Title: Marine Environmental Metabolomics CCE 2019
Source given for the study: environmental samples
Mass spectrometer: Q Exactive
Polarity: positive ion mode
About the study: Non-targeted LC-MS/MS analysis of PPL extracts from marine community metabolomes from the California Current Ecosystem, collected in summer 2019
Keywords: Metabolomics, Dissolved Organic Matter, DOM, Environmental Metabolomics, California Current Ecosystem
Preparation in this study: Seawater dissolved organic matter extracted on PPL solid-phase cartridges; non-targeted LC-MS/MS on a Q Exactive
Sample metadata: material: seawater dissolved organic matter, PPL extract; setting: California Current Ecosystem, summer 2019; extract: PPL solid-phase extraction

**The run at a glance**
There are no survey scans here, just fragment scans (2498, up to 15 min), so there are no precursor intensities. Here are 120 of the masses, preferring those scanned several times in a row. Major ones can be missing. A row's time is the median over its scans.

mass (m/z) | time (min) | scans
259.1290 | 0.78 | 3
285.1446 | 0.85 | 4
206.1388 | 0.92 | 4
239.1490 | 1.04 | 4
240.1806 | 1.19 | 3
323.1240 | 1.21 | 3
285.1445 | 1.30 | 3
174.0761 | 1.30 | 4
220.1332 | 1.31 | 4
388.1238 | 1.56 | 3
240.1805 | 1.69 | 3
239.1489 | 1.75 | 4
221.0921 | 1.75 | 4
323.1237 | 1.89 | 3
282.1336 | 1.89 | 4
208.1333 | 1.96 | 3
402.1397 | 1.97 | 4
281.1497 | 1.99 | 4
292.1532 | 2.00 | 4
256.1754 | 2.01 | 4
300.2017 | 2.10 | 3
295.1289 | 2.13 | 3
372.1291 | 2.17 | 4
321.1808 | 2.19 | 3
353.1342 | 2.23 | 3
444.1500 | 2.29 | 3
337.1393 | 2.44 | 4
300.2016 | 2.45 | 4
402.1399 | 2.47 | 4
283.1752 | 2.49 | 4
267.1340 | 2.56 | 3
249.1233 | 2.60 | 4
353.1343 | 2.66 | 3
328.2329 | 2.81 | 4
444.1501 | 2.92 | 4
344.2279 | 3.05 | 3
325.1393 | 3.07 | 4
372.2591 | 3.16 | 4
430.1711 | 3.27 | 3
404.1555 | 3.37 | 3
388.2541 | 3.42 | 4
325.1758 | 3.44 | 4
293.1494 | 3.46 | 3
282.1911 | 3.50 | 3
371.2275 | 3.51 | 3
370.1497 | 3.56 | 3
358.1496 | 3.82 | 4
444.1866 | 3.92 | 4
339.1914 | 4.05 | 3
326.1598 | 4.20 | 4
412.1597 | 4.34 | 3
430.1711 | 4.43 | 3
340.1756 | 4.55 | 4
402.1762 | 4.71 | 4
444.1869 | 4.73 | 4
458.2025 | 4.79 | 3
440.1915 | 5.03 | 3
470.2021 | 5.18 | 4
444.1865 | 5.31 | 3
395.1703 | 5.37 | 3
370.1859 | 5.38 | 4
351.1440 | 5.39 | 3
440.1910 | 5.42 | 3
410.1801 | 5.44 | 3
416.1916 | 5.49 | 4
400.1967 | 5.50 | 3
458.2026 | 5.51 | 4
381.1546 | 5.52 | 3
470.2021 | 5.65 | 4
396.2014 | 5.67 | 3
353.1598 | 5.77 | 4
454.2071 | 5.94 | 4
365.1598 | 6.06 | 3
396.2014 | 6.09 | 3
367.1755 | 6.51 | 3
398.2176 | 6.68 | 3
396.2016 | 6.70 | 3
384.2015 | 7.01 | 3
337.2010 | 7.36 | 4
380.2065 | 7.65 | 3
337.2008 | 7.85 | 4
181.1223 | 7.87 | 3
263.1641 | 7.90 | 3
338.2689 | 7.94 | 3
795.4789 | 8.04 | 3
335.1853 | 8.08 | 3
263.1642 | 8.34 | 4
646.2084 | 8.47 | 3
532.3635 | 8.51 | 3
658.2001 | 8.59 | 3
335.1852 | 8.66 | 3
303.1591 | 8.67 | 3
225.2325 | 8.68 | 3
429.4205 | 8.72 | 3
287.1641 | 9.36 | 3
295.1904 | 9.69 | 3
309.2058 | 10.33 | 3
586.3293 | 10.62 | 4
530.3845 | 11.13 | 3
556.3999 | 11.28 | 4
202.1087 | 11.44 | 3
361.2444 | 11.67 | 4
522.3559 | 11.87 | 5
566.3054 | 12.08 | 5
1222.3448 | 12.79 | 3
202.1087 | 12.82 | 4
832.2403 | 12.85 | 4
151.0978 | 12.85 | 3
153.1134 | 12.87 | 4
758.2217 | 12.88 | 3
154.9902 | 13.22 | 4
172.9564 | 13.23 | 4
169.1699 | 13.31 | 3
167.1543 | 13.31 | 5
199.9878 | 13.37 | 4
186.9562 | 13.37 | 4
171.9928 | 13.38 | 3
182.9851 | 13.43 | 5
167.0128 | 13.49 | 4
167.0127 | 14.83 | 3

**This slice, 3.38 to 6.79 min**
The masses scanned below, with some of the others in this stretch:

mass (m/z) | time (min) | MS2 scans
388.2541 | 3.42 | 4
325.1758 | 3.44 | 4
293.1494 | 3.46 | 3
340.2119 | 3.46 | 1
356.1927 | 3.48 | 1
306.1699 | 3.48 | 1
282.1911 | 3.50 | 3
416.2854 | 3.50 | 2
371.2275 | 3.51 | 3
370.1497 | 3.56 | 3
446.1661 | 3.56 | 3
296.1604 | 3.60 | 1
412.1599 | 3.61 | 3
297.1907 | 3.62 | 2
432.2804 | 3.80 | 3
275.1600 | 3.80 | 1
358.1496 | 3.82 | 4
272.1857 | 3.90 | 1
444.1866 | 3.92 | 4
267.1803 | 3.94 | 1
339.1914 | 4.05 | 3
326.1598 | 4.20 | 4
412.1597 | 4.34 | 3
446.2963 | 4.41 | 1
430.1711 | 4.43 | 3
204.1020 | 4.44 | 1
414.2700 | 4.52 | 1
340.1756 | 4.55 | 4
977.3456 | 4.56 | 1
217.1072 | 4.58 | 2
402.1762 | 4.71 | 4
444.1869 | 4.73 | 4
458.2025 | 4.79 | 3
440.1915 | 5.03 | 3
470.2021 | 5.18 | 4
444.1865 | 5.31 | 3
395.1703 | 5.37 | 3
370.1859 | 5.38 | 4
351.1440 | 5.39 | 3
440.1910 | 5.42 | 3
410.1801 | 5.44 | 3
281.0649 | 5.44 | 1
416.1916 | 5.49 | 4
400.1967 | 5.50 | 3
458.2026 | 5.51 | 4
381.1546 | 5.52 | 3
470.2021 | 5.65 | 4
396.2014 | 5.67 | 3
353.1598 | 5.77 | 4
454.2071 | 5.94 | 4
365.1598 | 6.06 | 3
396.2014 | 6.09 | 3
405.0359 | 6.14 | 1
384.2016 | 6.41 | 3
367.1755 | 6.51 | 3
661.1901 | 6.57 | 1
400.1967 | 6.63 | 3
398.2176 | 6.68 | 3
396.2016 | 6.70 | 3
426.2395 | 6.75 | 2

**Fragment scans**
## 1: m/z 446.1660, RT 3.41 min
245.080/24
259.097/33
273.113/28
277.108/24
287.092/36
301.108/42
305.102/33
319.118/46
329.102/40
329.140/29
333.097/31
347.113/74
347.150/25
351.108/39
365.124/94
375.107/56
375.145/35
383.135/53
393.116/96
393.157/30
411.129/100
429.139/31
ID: C19H28NO11+; most likely C19H24O11 as [M+NH4]+. No structure assigned.
Peak assignments:
m/z 411.129 C19H23O10+ loss of H2O + NH3
m/z 383.135 C18H23O9+ loss of CH5NO2
m/z 365.124 C18H21O8+
m/z 351.108 C17H19O8+
m/z 347.113 C18H19O7+
m/z 333.097 C17H17O7+
m/z 329.102 C18H17O6+
m/z 319.118 C17H19O6+
m/z 305.102 C16H17O6+
m/z 301.108 C17H17O5+
m/z 287.092 C16H15O5+
m/z 277.108 C15H17O5+ loss of C4H11NO6
m/z 273.113 C16H17O4+

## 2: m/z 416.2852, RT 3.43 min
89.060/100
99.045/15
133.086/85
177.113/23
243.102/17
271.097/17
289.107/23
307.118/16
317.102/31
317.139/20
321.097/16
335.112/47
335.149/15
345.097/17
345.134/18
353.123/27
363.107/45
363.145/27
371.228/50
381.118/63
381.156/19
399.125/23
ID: Ion formula C18H42NO9+; adduct and structure open. A better scan would help confirm this. Some main peaks are unassigned, so the spectrum may be mixed.

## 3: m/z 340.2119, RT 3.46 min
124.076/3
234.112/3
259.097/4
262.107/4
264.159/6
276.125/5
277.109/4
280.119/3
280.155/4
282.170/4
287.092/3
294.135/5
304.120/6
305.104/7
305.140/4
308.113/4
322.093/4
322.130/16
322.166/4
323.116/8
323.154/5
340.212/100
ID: Ion formula C18H30NO5+; adduct and structure open. A better scan would help confirm this.

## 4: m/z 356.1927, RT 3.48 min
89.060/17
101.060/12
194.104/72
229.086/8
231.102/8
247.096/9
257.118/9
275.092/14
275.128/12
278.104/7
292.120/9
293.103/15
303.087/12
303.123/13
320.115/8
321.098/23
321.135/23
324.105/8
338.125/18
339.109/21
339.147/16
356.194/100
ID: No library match. No formula scored well. Small ions: 101.060 C5H9O2+, 89.060 C4H9O2+.

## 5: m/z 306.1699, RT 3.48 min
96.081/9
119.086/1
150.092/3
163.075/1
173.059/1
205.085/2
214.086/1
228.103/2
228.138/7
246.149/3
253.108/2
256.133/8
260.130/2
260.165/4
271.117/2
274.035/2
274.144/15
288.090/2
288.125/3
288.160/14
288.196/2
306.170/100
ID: C17H24NO4+; most likely C17H23NO4 as [M+H]+. No structure assigned.
Peak assignments:
m/z 306.170 C17H24NO4+ precursor
m/z 288.160 C17H22NO3+ loss of H2O
m/z 274.144 C16H20NO3+ loss of CH4O
m/z 260.165 C16H22NO2+ loss of CH2O2
m/z 260.130 C15H18NO3+ loss of C2H6O
m/z 256.133 C16H18NO2+
m/z 246.149 C15H20NO2+ loss of C2H4O2
m/z 228.138 C15H18NO+ loss of C2H6O3
m/z 228.103 C14H14NO2+
m/z 173.059 C11H9O2+ loss of C6H15NO2
m/z 163.075 C10H11O2+ loss of C7H13NO2
m/z 150.092 C9H12NO+ loss of C8H12O3
m/z 119.086 C9H11+ loss of C8H13NO4
m/z 96.081 C6H10N+

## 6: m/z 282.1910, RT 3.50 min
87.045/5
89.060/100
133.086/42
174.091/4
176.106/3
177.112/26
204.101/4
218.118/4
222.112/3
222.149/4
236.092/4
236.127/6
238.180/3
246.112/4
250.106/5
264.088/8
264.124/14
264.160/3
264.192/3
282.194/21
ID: C12H28NO6+; most likely C12H24O6 as [M+NH4]+. No structure assigned.
Chance of each structure for C12H24O6 [M+NH4]+:
18-Crown-6, C1COCCOCCOCCOCCOCCO1 (13%)
none of these (87%)
Peak assignments:
m/z 282.194 C12H28NO6+ precursor
m/z 177.112 C8H17O4+ loss of C4H11NO2
m/z 89.060 C4H9O2+ loss of C8H19NO4
m/z 87.045 C4H7O2+

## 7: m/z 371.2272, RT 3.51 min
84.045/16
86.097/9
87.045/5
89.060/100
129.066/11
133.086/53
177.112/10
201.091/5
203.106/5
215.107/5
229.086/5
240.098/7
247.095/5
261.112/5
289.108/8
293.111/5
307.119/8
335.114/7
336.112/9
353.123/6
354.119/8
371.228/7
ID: Tentatively Octaethylene glycol, OCCOCCOCCOCCOCCOCCOCCOCCO (C16H34O9, [M+H]+).
Chance of each structure for C16H34O9 [M+H]+:
Octaethylene glycol, OCCOCCOCCOCCOCCOCCOCCOCCO (64%)
none of these (36%)
Peak assignments:
m/z 371.228 C16H35O9+ precursor
m/z 203.106 C13H15O2+
m/z 201.091 C13H13O2+
m/z 177.112 C8H17O4+ loss of C8H18O5
m/z 89.060 C4H9O2+
m/z 87.045 C4H7O2+

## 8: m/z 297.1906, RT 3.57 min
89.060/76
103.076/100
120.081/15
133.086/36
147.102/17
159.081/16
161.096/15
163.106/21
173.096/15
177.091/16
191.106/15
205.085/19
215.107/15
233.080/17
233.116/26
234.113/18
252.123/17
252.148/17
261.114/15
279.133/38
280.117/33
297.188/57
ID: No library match. No formula scored well. Small ions: 147.102 C7H15O3+, 120.081 C8H10N+, 103.076 C5H11O2+, 89.060 C4H9O2+.

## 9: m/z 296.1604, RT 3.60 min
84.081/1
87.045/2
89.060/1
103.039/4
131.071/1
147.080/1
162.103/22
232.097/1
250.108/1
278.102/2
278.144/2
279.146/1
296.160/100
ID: Tentative composition C14H22N3O4+. This ion alone may not settle the call.
Peak assignments:
m/z 296.160 C14H22N3O4+ precursor
m/z 250.108 C13H16NO4+ loss of CH6N2
m/z 232.097 C13H14NO3+
m/z 162.103 C9H12N3+ loss of C5H10O4
m/z 131.071 C6H11O3+ loss of C8H11N3O
m/z 103.039 C4H7O3+ loss of C10H15N3O
m/z 87.045 C4H7O2+

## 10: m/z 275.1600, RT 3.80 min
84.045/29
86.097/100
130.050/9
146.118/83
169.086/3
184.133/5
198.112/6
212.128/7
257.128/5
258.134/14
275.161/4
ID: Level 3: related to the [M+H]+ ion of gamma-Glutamylleucine, CC(C)CC(NC(=O)CCC(N)C(=O)O)C(=O)O, with +CH2 (+14.0157 Da). (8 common, 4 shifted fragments) So [M+H]+ of C12H22N2O5. Suggests one more CH2 (methylated form or homolog).
Peak assignments:
m/z 275.161 C12H23N2O5+ precursor
m/z 258.134 C12H20NO5+ loss of NH3
m/z 212.128 C11H18NO3+ loss of CH5NO2
m/z 198.112 C10H16NO3+ loss of C2H7NO2
m/z 184.133 C10H18NO2+ loss of C2H5NO3
m/z 169.086 C9H13O3+ loss of C3H10N2O2
m/z 146.118 C7H16NO2+ loss of C5H7NO3
m/z 130.050 C5H8NO3+ loss of C7H15NO2
m/z 86.097 C5H12N+ loss of C7H11NO5
m/z 84.045 C4H6NO+ loss of C8H17NO4

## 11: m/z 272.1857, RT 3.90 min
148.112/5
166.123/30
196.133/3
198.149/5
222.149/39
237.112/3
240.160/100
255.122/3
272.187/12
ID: C14H26NO4+; most likely C14H25NO4 as [M+H]+. No structure assigned.
Peak assignments:
m/z 272.187 C14H26NO4+ precursor
m/z 240.160 C13H22NO3+ loss of CH4O
m/z 222.149 C13H20NO2+
m/z 198.149 C11H20NO2+ loss of C3H6O2
m/z 166.123 C10H16NO+ loss of C4H10O3
m/z 148.112 C10H14N+

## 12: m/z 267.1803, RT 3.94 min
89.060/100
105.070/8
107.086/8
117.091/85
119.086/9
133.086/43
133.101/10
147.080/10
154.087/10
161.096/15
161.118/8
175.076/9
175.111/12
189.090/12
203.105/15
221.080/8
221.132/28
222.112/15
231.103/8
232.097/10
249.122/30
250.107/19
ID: C12H27O6+; most likely C12H26O6 as [M+H]+. No structure assigned. Likely class: Organooxygen compounds.
Chance of each structure for C12H26O6 [M+H]+:
3,6,9,12,15-Pentaoxaheptadecan-1-ol, CCOCCOCCOCCOCCOCCO (16%)
none of these (84%)
Peak assignments:
m/z 161.118 C8H17O3+ loss of C4H10O3
m/z 119.086 C9H11+
m/z 117.091 C6H13O2+ loss of C6H14O4
m/z 107.086 C8H11+
m/z 105.070 C8H9+
m/z 89.060 C4H9O2+ loss of C8H18O4

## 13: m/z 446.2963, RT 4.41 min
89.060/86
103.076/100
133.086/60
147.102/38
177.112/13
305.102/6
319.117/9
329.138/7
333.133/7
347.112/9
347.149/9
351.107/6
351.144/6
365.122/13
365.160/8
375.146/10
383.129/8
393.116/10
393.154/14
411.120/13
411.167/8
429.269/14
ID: C19H44NO10+; most likely C19H40O10 as [M+NH4]+. No structure assigned. Likely class: Organooxygen compounds.
Chance of each structure for C19H40O10 [M+NH4]+:
nonaethylene glycol monomethyl ether, COCCOCCOCCOCCOCCOCCOCCOCCOCCO (25%)
none of these (75%)
Peak assignments:
m/z 177.112 C8H17O4+
m/z 147.102 C7H15O3+
m/z 103.076 C5H11O2+
m/z 89.060 C4H9O2+

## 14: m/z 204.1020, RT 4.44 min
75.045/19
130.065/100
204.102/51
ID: Ion formula C12H14NO2+; adduct and structure open.
Peak assignments:
m/z 204.102 C12H14NO2+ precursor
m/z 130.065 C9H8N+ loss of C3H6O2
m/z 75.045 C3H7O2+ loss of C9H7N

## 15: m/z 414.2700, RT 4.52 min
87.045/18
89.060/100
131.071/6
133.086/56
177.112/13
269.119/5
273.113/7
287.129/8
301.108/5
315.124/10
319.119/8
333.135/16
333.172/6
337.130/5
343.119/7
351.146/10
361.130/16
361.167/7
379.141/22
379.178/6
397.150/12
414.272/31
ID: C18H40NO9+; most likely C18H36O9 as [M+NH4]+. No structure assigned.
Chance of each structure for C18H36O9 [M+NH4]+:
C=COCCOCCOCCOCCOCCOCCOCCOCCO (27%)
none of these (73%)
Peak assignments:
m/z 414.272 C18H40NO9+ precursor
m/z 177.112 C8H17O4+
m/z 131.071 C6H11O3+
m/z 89.060 C4H9O2+
m/z 87.045 C4H7O2+

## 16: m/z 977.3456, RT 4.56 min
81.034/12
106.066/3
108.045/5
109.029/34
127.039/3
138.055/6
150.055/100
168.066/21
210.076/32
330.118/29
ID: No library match. No formula scored well. Small ions: 168.066 C8H10NO3+, 150.055 C8H8NO2+, 138.055 C7H8NO2+, 109.029 C6H5O2+, 81.034 C5H5O+.

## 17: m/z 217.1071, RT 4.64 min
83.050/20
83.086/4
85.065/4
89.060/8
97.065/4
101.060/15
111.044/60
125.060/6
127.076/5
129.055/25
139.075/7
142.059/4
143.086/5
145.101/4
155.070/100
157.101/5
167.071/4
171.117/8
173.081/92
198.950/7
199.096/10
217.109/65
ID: Ion formula C10H17O5+; adduct and structure open.
Peak assignments:
m/z 217.109 C10H17O5+ precursor
m/z 199.096 C10H15O4+ loss of H2O
m/z 173.081 C8H13O4+ loss of C2H4O
m/z 155.070 C8H11O3+ loss of C2H6O2
m/z 139.075 C8H11O2+ loss of C2H6O3
m/z 129.055 C6H9O3+ loss of C4H8O2
m/z 127.076 C7H11O2+ loss of C3H6O3
m/z 125.060 C7H9O2+ loss of C3H8O3
m/z 111.044 C6H7O2+ loss of C4H10O3
m/z 101.060 C5H9O2+ loss of C5H8O3
m/z 89.060 C4H9O2+ loss of C6H8O3
m/z 83.086 C6H11+ loss of C4H6O5
m/z 83.050 C5H7O+ loss of C5H10O4

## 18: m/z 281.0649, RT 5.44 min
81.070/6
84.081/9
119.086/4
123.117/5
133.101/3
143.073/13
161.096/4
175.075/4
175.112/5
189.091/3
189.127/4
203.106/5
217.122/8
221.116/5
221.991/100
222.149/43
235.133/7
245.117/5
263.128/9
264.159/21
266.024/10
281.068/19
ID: Ion formula C13H18BrN2+; adduct and structure open.
Peak assignments:
m/z 281.068 C13H18BrN2+ precursor
m/z 221.991 C10H9BrN+ loss of C3H9N
m/z 143.073 C10H9N+•
m/z 123.117 C9H15+ loss of C4H3BrN2
m/z 84.081 C5H10N+ loss of C8H8BrN
m/z 81.070 C6H9+ loss of C7H9BrN2

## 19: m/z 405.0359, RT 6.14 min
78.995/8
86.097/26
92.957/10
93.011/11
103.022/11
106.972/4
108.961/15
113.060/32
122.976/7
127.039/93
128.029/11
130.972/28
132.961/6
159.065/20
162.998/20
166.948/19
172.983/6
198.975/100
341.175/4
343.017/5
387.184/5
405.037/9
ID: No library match. No formula scored well. Small ions: 127.039 C6H7O3+, 113.060 C6H9O2+, 86.097 C5H12N+.

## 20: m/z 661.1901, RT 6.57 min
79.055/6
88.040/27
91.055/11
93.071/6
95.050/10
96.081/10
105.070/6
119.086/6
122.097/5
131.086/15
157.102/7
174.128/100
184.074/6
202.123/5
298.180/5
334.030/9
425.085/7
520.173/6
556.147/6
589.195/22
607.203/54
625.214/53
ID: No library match. No formula scored well. Precursor loses HCl to 625.214. Small ions: 174.128 C12H16N+, 157.102 C12H13+, 131.086 C10H11+, 122.097 C8H12N+, 119.086 C9H11+, 105.070 C8H9+, 96.081 C6H10N+, 95.050 C6H7O+, 93.071 C7H9+, 91.055 C7H7+, 88.040 C3H6NO2+, 79.055 C6H7+.

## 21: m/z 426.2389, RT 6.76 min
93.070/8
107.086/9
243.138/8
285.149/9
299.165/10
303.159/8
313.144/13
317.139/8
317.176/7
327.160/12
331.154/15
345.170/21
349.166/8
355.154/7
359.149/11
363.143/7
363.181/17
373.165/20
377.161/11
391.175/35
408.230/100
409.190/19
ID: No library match. No formula scored well. Precursor loses H2O to 408.230. Small ions: 107.086 C8H11+, 93.070 C7H9+.

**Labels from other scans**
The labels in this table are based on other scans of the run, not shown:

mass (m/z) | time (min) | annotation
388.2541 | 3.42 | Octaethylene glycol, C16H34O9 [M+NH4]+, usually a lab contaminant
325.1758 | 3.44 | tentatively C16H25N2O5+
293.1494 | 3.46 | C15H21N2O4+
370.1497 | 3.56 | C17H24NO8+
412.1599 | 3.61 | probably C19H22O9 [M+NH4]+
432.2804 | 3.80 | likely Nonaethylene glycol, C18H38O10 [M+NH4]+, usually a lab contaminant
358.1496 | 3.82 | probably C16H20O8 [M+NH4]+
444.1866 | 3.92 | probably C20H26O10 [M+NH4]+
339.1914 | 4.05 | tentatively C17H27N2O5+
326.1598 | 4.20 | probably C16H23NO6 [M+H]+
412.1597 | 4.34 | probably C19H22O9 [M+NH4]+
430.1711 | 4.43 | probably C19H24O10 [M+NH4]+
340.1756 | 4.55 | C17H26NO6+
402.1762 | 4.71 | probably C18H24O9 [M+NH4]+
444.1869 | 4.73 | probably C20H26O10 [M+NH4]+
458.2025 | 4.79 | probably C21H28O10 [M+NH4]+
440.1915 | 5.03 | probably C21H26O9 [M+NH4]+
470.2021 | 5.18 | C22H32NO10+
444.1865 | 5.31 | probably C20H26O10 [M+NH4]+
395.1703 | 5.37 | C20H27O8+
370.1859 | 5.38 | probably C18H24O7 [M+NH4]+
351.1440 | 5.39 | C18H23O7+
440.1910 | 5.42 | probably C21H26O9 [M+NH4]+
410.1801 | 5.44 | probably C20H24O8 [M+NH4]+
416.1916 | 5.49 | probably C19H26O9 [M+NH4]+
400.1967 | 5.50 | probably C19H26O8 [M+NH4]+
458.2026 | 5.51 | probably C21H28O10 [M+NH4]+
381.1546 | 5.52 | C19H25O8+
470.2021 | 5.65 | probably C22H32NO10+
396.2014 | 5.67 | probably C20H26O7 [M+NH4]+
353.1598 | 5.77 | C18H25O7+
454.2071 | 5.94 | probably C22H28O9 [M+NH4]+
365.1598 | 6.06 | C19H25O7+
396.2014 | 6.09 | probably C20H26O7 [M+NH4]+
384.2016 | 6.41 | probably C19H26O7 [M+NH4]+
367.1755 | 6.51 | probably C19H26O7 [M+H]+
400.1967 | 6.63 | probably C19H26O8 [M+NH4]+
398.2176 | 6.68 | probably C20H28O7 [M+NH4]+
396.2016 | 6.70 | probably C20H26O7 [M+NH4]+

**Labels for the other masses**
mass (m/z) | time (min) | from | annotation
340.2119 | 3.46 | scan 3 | probably C18H30NO5+
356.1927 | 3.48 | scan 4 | unlabelled
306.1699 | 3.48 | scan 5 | probably C17H23NO4 [M+H]+
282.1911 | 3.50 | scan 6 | probably C12H24O6 [M+NH4]+, in a PEG-type series, so probably a contaminant
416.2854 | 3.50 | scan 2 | probably C18H42NO9+ (the spectrum may be mixed)
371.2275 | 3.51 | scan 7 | tentatively Octaethylene glycol, C16H34O9 [M+H]+, usually a lab contaminant
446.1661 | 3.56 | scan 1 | probably C19H24O11 [M+NH4]+
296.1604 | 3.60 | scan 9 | tentatively C14H22N3O4+
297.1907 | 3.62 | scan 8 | unlabelled
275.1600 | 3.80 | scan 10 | probably C12H22N2O5 [M+H]+
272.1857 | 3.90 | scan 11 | probably C14H25NO4 [M+H]+
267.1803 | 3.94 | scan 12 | probably C12H26O6 [M+H]+
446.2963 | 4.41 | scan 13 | probably C19H40O10 [M+NH4]+, in a PEG-type series, so probably a contaminant
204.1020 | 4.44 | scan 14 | C12H14NO2+
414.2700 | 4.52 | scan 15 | probably C18H36O9 [M+NH4]+, in a PEG-type series, so probably a contaminant
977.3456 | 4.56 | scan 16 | unlabelled
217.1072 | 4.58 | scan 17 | C10H17O5+
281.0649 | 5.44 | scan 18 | C13H18BrN2+
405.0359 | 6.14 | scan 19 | unlabelled
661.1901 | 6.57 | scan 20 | unlabelled
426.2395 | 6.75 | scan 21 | unlabelled